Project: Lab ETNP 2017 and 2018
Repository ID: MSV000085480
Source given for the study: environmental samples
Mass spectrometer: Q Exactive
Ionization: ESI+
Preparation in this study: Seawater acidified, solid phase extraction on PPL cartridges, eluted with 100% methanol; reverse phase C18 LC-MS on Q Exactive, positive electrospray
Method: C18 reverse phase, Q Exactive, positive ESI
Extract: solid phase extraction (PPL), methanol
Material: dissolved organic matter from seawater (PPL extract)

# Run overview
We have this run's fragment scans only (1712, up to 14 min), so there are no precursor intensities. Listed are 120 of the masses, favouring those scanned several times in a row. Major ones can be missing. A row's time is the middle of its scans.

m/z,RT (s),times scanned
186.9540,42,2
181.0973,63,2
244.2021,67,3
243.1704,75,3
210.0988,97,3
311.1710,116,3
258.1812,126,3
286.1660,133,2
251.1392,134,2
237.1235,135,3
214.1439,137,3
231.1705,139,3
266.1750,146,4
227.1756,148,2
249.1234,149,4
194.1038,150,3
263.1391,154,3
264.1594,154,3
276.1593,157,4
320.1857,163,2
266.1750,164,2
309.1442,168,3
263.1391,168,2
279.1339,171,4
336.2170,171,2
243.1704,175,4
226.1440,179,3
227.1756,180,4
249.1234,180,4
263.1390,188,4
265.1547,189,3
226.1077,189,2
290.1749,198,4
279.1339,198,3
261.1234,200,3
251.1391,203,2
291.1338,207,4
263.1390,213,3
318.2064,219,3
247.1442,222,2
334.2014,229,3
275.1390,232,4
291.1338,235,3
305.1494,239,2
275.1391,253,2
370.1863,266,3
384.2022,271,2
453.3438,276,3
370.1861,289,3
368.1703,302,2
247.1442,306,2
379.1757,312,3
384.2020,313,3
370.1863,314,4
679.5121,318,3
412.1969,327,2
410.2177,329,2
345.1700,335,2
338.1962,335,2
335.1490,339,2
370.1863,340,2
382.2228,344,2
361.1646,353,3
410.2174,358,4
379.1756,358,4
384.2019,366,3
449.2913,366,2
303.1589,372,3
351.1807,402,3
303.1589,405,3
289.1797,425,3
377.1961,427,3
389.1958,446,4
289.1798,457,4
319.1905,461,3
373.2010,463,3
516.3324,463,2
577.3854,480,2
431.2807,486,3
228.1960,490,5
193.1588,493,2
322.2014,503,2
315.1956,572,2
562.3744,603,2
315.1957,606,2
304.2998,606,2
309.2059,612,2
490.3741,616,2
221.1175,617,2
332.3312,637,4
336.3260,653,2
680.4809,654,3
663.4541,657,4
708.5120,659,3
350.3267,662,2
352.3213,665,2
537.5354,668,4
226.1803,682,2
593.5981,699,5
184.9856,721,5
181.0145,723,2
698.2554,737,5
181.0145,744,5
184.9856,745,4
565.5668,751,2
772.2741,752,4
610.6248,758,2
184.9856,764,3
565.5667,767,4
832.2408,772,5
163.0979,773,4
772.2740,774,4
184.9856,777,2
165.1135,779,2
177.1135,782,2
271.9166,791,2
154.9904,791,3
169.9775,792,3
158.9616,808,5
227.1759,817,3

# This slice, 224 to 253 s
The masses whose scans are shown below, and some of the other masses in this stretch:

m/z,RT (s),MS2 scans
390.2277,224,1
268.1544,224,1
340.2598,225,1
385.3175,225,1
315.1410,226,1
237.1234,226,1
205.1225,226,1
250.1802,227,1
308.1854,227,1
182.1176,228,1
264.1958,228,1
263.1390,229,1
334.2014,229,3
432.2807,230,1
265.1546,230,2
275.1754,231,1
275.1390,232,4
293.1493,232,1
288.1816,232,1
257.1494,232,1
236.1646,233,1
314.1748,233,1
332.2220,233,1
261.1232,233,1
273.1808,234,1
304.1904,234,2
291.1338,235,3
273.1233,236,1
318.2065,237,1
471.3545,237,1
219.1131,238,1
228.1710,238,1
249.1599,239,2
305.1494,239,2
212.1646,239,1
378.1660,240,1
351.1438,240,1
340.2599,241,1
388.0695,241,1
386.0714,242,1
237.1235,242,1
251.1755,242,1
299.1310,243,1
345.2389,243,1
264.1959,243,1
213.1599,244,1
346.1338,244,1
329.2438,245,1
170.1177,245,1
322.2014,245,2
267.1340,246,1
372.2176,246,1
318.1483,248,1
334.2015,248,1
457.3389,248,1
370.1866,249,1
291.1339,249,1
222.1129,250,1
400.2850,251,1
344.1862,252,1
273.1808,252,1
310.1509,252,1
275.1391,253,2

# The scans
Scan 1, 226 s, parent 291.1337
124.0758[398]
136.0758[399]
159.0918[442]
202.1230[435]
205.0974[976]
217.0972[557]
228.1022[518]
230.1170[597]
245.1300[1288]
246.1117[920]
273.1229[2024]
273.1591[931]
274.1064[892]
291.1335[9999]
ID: Ion formula C15H19N2O4+; adduct and structure open. Estimated probability 0.99.
Peak formulas, by exact mass: 291.1335: precursor | 274.1064: C15H16NO4+ (NH3 lost) | 273.1229: C15H17N2O3+ (H2O lost) | 246.1117: C14H16NO3+ (CH3NO lost) | 230.1170: C14H16NO2+ (CH3NO2 lost) | 228.1022: C14H14NO2+ (CH5NO2 lost) | 217.0972: C12H13N2O2+ (C3H6O2 lost) | 205.0974: C11H13N2O2+ (C4H6O2 lost) | 202.1230: C13H16NO+ (C2H3NO3 lost) | 159.0918: C10H11N2+ | 136.0758: C8H10NO+ | 124.0758: C7H10NO+

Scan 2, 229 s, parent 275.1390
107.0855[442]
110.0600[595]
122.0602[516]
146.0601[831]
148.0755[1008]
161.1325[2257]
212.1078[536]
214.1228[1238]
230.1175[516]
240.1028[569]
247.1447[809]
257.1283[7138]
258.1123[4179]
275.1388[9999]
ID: Ion formula C15H19N2O3+; adduct and structure open. Estimated probability 0.99.
Peak formulas, by exact mass: 275.1388: precursor | 258.1123: C15H16NO3+ (NH3 lost) | 257.1283: C15H17N2O2+ (H2O lost) | 247.1447: C14H19N2O2+ (CO lost) | 240.1028: C15H14NO2+ (H2O + NH3 lost) | 230.1175: C14H16NO2+ (CH3NO lost) | 214.1228: C14H16NO+ (CH3NO2 lost) | 212.1078: C14H14NO+ (CH5NO2 lost) | 161.1325: C12H17+ | 148.0755: C9H10NO+ | 146.0601: C9H8NO+ | 122.0602: C7H8NO+ | 110.0600: C6H8NO+ | 107.0855: C8H11+

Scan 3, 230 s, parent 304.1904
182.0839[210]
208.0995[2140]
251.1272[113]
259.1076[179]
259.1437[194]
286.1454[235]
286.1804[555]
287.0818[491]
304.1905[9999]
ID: Ion formula C18H26NO3+; adduct and structure open. This scan alone may not settle the call.

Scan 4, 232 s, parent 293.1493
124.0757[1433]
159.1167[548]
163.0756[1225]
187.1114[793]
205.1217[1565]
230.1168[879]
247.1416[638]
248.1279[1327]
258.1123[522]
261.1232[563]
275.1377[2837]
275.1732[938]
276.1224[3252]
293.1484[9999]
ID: Ion C15H21N2O4+, likely [M+H]+ of C15H20N2O4; structure open. Estimated probability 0.72.
Candidates for C15H20N2O4 [M+H]+, with the chance of each: 0.17 Bripiodionen, CC(C)C1OC(=C2C(=O)C(CC(N)=O)N=C2O)C=CC1C | 0.09 Epiderstatin, CC1CC(C)C(O)=NC1=CC(=O)CC1CC(=O)N=C(O)C1 | 0.74 something else
Peak formulas, by exact mass: 293.1484: precursor | 276.1224: C15H18NO4+ (NH3 lost) | 261.1232: C14H17N2O3+ (CH4O lost) | 258.1123: C15H16NO3+ (H2O + NH3 lost) | 248.1279: C14H18NO3+ (CH3NO lost) | 230.1168: C14H16NO2+ (CH5NO2 lost) | 205.1217: C13H17O2+ (C2H4N2O2 lost) | 187.1114: C13H15O+ | 163.0756: C10H11O2+ | 159.1167: C12H15+ | 124.0757: C7H10NO+

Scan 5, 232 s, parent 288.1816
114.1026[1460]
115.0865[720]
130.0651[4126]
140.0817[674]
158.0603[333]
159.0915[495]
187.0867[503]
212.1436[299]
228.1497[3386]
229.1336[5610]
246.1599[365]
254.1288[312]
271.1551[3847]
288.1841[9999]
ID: Mass differences fit NH3 to 271.1551. Formula candidates: C15H22N5O+, score 0.83. The first would be C15H21N5O as [M+H]+. Assuming C15H22N5O+: fragment formulas: 271.1551 C15H19N4O+, 246.1599 C14H20N3O+, 229.1336 C14H17N2O+, 228.1497 C14H18N3+, 187.0867 C11H11N2O+, 159.0915 C10H11N2+, 158.0603 C10H8NO+, 140.0817 C6H10N3O+, 130.0651 C9H8N+, 115.0865 C5H11N2O+, 114.1026 C5H12N3+.

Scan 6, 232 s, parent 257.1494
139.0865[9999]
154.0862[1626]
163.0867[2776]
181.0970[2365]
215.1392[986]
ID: Formula candidates: C12H21N2O4+, score 0.65. The first would be C12H20N2O4 as [M+H]+. Assuming C12H21N2O4+: fragments: 215.1392 C10H19N2O3+, 181.0970 C9H13N2O2+, 163.0867 C9H11N2O+, 154.0862 C8H12NO2+, 139.0865 C7H11N2O+.

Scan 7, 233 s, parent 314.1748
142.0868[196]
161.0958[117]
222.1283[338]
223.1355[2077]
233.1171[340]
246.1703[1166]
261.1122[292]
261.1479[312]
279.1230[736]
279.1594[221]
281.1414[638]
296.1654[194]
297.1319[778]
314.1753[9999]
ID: Small ions: 142.0868 C7H12NO2+.

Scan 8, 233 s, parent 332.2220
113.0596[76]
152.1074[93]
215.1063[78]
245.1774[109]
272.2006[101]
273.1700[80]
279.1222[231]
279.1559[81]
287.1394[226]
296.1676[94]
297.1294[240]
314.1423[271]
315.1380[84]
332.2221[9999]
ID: Ion formula probably C20H30NO3+.

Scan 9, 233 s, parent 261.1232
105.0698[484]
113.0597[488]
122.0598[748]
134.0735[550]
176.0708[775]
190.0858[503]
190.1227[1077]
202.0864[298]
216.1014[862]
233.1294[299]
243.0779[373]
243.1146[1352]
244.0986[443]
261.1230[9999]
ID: Ion C14H17N2O3+, likely [M+H]+ of C14H16N2O3; structure open. Estimated probability 0.84.
Candidates for C14H16N2O3 [M+H]+, with the chance of each: 0.16 Phetharbital, CCC1(CC)C(=O)NC(=O)N(c2ccccc2)C1=O | 0.07 N-[4-(3-ethyl-2,6-dioxopiperidin-3-yl)phenyl]formamide, CCC1(c2ccc(NC=O)cc2)CCC(=O)NC1=O | 0.03 cyclo(-L-Phe-D-6-Hyp), O=C1C(Cc2ccccc2)N=C(O)C2(O)CCCN12 | 0.74 something else
Peak formulas, by exact mass: 261.1230: precursor | 233.1294: C13H17N2O2+ (CO lost) | 216.1014: C13H14NO2+ (CH3NO lost) | 202.0864: C12H12NO2+ (C2H5NO lost) | 190.1227: C12H16NO+ (C2HNO2 lost) | 190.0858: C11H12NO2+ (C3H5NO lost) | 176.0708: C10H10NO2+ (C4H7NO lost) | 134.0735: C9H10O+• | 122.0598: C7H8NO+ | 113.0597: C6H9O2+ | 105.0698: C8H9+

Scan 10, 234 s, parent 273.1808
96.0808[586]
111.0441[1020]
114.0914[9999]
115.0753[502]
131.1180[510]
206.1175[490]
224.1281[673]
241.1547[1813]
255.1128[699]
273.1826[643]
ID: Ion C13H25N2O4+, likely [M+H]+ of C13H24N2O4; structure open. Estimated probability 0.99. Likely class: Fatty Acyls.
Candidates for C13H24N2O4 [M+H]+, with the chance of each: 0.07 NC(=O)CCCCCNC(=O)CCCCCC(=O)O (in silico) | 0.05 COC(=O)CCCCC(=O)NCCCCCC(N)=O (in silico) | 0.88 something else
Peak formulas, by exact mass: 273.1826: precursor | 241.1547: C12H21N2O3+ (CH4O lost) | 224.1281: C12H18NO3+ | 206.1175: C12H16NO2+ | 131.1180: C6H15N2O+ | 115.0753: C6H11O2+ | 114.0914: C6H12NO+ | 111.0441: C6H7O2+ | 96.0808: C6H10N+

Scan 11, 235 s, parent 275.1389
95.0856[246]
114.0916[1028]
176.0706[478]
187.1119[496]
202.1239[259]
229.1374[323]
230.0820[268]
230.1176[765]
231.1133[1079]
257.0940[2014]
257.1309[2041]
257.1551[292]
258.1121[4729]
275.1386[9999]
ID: Ion formula C15H19N2O3+; adduct and structure open. This scan alone may not settle the call. Estimated probability 0.96.
Peak formulas, by exact mass: 275.1386: precursor | 258.1121: C15H16NO3+ (NH3 lost) | 231.1133: C13H15N2O2+ (C2H4O lost) | 230.1176: C14H16NO2+ (CH3NO lost) | 230.0820: C13H12NO3+ (C2H7N lost) | 187.1119: C13H15O+ (C2H4N2O2 lost) | 176.0706: C10H10NO2+ (C5H9NO lost) | 114.0916: C6H12NO+ | 95.0856: C7H11+

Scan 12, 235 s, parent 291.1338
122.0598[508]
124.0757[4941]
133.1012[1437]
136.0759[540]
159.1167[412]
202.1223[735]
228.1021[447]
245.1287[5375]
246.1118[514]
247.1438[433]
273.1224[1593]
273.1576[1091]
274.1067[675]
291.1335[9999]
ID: Ion formula C15H19N2O4+; adduct and structure open. Estimated probability 0.99.
Peak formulas, by exact mass: 291.1335: precursor | 274.1067: C15H16NO4+ (NH3 lost) | 273.1224: C15H17N2O3+ (H2O lost) | 247.1438: C14H19N2O2+ (CO2 lost) | 246.1118: C14H16NO3+ (CH3NO lost) | 245.1287: C14H17N2O2+ (CH2O2 lost) | 228.1021: C14H14NO2+ (CH5NO2 lost) | 202.1223: C13H16NO+ (C2H3NO3 lost) | 159.1167: C12H15+ | 136.0759: C8H10NO+ | 133.1012: C10H13+ | 124.0757: C7H10NO+ | 122.0598: C7H8NO+

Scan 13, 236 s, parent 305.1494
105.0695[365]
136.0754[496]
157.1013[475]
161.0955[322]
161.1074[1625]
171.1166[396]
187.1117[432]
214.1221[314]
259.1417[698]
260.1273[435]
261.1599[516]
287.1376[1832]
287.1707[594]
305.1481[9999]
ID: Ion formula probably C16H21N2O4+. Estimated probability 0.81.
Candidates for C16H20N2O4 [M+H]+, with the chance of each: 0.08 O=C1CC2OCC=C3CN4CCC5(C(=O)O)C(N1)C2C3CC45 | 0.05 CC1CCC2C(OC(=O)C23CCN=N3)C2(C)C(=O)C=CC12O | 0.87 something else
Peak formulas, by exact mass: 305.1481: precursor | 261.1599: C15H21N2O2+ (CO2 lost) | 260.1273: C15H18NO3+ (CH3NO lost) | 214.1221: C14H16NO+ (C2H5NO3 lost) | 187.1117: C13H15O+ | 171.1166: C13H15+ | 161.1074: C10H13N2+ | 161.0955: C11H13O+ | 157.1013: C12H13+ | 136.0754: C8H10NO+ | 105.0695: C8H9+

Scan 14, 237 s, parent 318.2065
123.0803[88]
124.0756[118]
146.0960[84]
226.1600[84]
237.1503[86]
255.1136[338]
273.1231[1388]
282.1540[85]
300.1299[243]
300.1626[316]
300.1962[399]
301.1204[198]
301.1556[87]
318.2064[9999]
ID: Ion formula probably C19H28NO3+. This scan alone may not settle the call.

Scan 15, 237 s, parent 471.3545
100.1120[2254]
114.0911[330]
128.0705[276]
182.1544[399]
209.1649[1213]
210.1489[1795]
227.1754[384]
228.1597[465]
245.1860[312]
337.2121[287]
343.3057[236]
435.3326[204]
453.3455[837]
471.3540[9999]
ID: [M+H]+ of C24H46N4O5; a weak lead is NCCCCCCNC(=O)CCCCC(=O)NCCCCCCNC(=O)CCCCC(=O)O or something close to it. Estimated probability 0.52.
Candidates for C24H46N4O5 [M+H]+, with the chance of each: 0.40 NCCCCCCNC(=O)CCCCC(=O)NCCCCCCNC(=O)CCCCC(=O)O | 0.60 something else
Peak formulas, by exact mass: 471.3540: precursor | 435.3326: C24H43N4O3+ (2 H2O lost) | 343.3057: C18H39N4O2+ | 245.1860: C12H25N2O3+ | 228.1597: C12H22NO3+ | 227.1754: C12H23N2O2+ | 210.1489: C12H20NO2+ | 209.1649: C12H21N2O+ | 182.1544: C11H20NO+ | 128.0705: C6H10NO2+ | 114.0911: C6H12NO+ | 100.1120: C6H14N+

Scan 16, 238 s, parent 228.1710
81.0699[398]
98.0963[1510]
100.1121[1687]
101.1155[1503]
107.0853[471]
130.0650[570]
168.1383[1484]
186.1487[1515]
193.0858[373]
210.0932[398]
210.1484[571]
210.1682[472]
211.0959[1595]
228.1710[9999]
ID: Ion C11H22N3O2+, likely [M+H]+ of C11H21N3O2; structure open. This scan alone may not settle the call. Estimated probability 0.79.
Peak formulas, by exact mass: 228.1710: precursor | 186.1487: C10H20NO2+ (CH2N2 lost) | 168.1383: C10H18NO+ (CH4N2O lost) | 107.0853: C8H11+ | 100.1121: C6H14N+ | 98.0963: C6H12N+ | 81.0699: C6H9+

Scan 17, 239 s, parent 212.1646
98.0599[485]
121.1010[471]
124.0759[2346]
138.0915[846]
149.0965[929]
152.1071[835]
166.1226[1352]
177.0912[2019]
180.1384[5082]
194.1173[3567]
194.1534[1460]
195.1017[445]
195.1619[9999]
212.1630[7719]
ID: Mass differences fit H2O to 194.1534, CH4O to 180.1384, C2H6O to 166.1226. Small ions: 166.1226 C10H16NO+, 152.1071 C9H14NO+, 138.0915 C8H12NO+, 124.0759 C7H10NO+.

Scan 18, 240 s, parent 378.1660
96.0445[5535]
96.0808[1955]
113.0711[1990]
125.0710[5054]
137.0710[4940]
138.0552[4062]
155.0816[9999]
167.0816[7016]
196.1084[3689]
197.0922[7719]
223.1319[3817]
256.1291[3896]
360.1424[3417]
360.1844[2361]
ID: Ion formula probably C18H24N3O6+. Estimated probability 0.84.
Peak formulas, by exact mass: 256.1291: C11H18N3O4+ | 223.1319: C11H17N3O2+• | 197.0922: C9H13N2O3+ | 196.1084: C9H14N3O2+ | 167.0816: C8H11N2O2+ | 155.0816: C7H11N2O2+ | 138.0552: C7H8NO2+ | 137.0710: C7H9N2O+ | 125.0710: C6H9N2O+ | 113.0711: C5H9N2O+ | 96.0808: C6H10N+ | 96.0445: C5H6NO+

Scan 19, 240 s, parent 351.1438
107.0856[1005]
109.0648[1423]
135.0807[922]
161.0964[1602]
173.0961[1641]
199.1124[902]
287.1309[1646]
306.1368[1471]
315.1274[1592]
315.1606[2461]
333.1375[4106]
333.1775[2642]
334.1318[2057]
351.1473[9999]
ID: Small ions: 135.0807 C9H11O+, 109.0648 C7H9O+, 107.0856 C8H11+.

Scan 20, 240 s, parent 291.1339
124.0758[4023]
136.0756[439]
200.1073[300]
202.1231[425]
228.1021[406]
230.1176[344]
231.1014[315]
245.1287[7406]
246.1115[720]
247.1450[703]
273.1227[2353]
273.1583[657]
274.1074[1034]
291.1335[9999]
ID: Ion formula C15H19N2O4+; adduct and structure open. Estimated probability 1.00.
Peak formulas, by exact mass: 291.1335: precursor | 274.1074: C15H16NO4+ (NH3 lost) | 273.1227: C15H17N2O3+ (H2O lost) | 247.1450: C14H19N2O2+ (CO2 lost) | 245.1287: C14H17N2O2+ (CH2O2 lost) | 231.1014: C14H15O3+ (CH4N2O lost) | 230.1176: C14H16NO2+ (CH3NO2 lost) | 228.1021: C14H14NO2+ (CH5NO2 lost) | 202.1231: C13H16NO+ (C2H3NO3 lost) | 200.1073: C13H14NO+ (C2H5NO3 lost) | 136.0756: C8H10NO+ | 124.0758: C7H10NO+

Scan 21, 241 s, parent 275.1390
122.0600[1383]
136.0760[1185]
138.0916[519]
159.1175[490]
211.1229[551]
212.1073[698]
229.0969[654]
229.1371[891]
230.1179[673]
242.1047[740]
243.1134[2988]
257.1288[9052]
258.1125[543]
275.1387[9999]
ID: Ion formula C15H19N2O3+; adduct and structure open. Estimated probability 0.99.
Peak formulas, by exact mass: 275.1387: precursor | 258.1125: C15H16NO3+ (NH3 lost) | 257.1288: C15H17N2O2+ (H2O lost) | 243.1134: C14H15N2O2+ (CH4O lost) | 230.1179: C14H16NO2+ (CH3NO lost) | 229.0969: C13H13N2O2+ (C2H6O lost) | 212.1073: C14H14NO+ (CH5NO2 lost) | 211.1229: C14H15N2+ (CH2O2 + H2O lost) | 159.1175: C12H15+ | 138.0916: C8H12NO+ | 136.0760: C8H10NO+ | 122.0600: C7H8NO+

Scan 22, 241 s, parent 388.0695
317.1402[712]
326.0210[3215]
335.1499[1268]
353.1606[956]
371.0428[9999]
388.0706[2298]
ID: Mass differences fit NH3 to 371.0428. Formula candidates: C18H15ClN3O5+, score 0.59. The first would be C18H14ClN3O5 as [M+H]+. Assuming C18H15ClN3O5+: assigned product ions: 371.0428 C18H12ClN2O5+, 326.0210 C17H9ClNO4+.

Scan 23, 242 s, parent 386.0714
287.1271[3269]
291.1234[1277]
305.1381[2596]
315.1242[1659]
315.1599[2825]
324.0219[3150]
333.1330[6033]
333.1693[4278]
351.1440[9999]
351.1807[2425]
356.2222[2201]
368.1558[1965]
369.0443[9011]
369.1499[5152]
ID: Mass differences fit NH3 to 369.0443.

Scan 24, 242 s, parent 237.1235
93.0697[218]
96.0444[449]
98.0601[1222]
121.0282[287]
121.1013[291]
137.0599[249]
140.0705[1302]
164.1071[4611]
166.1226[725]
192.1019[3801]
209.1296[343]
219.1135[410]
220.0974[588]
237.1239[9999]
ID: Ion formula C12H17N2O3+; adduct and structure open. Estimated probability 1.00.
Peak formulas, by exact mass: 237.1239: precursor | 220.0974: C12H14NO3+ (NH3 lost) | 219.1135: C12H15N2O2+ (H2O lost) | 192.1019: C11H14NO2+ (CH3NO lost) | 166.1226: C10H16NO+ (C2HNO2 lost) | 164.1071: C10H14NO+ (C2H3NO2 lost) | 140.0705: C7H10NO2+ (C5H7NO lost) | 137.0599: C8H9O2+ | 121.1013: C9H13+ | 121.0282: C7H5O2+ | 98.0601: C5H8NO+ | 96.0444: C5H6NO+ | 93.0697: C7H9+

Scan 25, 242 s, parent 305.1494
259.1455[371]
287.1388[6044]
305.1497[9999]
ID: Ion formula C16H21N2O4+; adduct and structure open. Estimated probability 0.99.
Candidates for C16H20N2O4 [M+H]+, with the chance of each: 0.09 CC1CC2OC(=O)C3(CCN=N3)C2C(O)C2(C)C(=O)C=CC12 | 0.05 CCC1C(=O)NC(C=C2NC(=O)C(CCC(=O)O)=C2C)=C1C | 0.04 CCC1=C(C=C2NC(=O)C(CCC(=O)O)=C2C)NC(=O)C1C | 0.82 something else
Peak formulas, by exact mass: 305.1497: precursor | 287.1388: C16H19N2O3+ (H2O lost)

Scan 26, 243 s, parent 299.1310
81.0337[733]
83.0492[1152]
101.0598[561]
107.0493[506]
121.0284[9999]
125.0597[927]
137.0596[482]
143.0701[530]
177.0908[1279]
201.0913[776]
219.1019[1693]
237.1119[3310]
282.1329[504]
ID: Formula candidates: C15H23O4S+, score 0.81. The first would be C15H22O4S as [M+H]+. Assuming C15H23O4S+: assigned product ions: 237.1119 C13H17O4+, 219.1019 C13H15O3+, 201.0913 C13H13O2+, 177.0908 C11H13O2+, 143.0701 C7H11O3+, 137.0596 C8H9O2+, 125.0597 C7H9O2+, 121.0284 C7H5O2+, 107.0493 C7H7O+, 101.0598 C5H9O2+, 83.0492 C5H7O+, 81.0337 C5H5O+.

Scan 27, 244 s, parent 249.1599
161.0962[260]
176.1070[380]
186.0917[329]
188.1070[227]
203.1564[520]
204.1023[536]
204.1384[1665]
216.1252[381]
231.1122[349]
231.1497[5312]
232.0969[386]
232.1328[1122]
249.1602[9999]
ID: Ion formula C14H21N2O2+; adduct and structure open. Estimated probability 0.97.
Peak formulas, by exact mass: 249.1602: precursor | 232.1328: C14H18NO2+ (NH3 lost) | 231.1497: C14H19N2O+ (H2O lost) | 204.1384: C13H18NO+ (CH3NO lost) | 204.1023: C12H14NO2+ (C2H7N lost) | 188.1070: C12H14NO+ (C2H7NO lost) | 186.0917: C12H12NO+ | 176.1070: C11H14NO+ (C3H7NO lost) | 161.0962: C11H13O+ (C3H8N2O lost)

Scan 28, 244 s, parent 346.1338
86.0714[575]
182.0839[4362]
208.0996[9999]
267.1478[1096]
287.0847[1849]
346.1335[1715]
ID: Small ions: 86.0714 C3H8N3+. Formula candidates: C24H16N3+, score 0.73; C16H20N5O2S+, score 0.27.

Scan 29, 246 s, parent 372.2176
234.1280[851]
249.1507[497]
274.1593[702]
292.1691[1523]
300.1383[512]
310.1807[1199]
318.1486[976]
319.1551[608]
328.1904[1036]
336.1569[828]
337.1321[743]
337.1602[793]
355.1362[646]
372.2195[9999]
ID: Formula candidates: C22H30NO4+, score 0.40.

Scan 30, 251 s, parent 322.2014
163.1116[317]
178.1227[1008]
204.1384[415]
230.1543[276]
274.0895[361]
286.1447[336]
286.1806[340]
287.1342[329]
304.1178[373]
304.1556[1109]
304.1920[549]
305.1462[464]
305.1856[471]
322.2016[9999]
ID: Ion formula probably C18H28NO4+.

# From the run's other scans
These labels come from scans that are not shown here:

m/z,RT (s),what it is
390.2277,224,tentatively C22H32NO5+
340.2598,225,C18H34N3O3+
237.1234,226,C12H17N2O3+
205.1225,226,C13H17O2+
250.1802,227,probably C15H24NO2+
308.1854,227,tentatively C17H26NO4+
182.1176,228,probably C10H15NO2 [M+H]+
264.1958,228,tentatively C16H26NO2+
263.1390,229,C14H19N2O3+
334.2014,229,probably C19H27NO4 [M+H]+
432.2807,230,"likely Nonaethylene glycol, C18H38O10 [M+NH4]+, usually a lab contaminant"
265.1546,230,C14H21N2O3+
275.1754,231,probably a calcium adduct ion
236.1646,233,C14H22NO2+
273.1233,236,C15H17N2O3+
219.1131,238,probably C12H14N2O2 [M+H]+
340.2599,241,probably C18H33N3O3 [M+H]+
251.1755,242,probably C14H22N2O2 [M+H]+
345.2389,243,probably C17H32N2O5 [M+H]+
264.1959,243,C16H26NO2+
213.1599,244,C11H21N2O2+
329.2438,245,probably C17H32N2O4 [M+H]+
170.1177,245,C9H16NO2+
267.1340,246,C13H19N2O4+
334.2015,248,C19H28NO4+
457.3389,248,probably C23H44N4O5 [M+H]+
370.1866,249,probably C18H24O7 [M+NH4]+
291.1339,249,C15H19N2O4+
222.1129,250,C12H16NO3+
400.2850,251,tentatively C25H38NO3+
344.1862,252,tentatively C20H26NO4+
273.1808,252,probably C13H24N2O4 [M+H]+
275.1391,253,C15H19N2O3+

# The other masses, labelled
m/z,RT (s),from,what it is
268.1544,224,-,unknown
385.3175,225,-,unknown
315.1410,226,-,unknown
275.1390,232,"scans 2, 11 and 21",C15H19N2O3+
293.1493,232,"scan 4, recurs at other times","probably C15H20N2O4 [M+H]+ (perhaps background, or a peak's tail)"
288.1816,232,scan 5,unknown
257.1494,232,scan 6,unknown
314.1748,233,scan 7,unknown
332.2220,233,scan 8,tentatively C20H30NO3+
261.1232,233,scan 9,probably C14H16N2O3 [M+H]+
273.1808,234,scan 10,probably C13H24N2O4 [M+H]+
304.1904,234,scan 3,probably C18H26NO3+
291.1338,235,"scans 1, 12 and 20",C15H19N2O4+
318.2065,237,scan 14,tentatively C19H28NO3+
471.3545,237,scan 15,"tentatively NCCCCCCNC(=O)CCCCC(=O)NCCCCCCNC(=O)CCCCC(=O)O or an isomer, C24H46N4O5 [M+H]+, usually a lab contaminant"
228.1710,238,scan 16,probably C11H21N3O2 [M+H]+
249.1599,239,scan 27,C14H21N2O2+
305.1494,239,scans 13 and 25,tentatively C16H21N2O4+
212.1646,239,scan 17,unknown
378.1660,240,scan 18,tentatively C18H24N3O6+
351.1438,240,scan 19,unknown
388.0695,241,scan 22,unknown
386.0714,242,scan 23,unknown
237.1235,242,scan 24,C12H17N2O3+
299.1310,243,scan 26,unknown
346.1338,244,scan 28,unknown
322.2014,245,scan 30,tentatively C18H28NO4+
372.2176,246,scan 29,unknown
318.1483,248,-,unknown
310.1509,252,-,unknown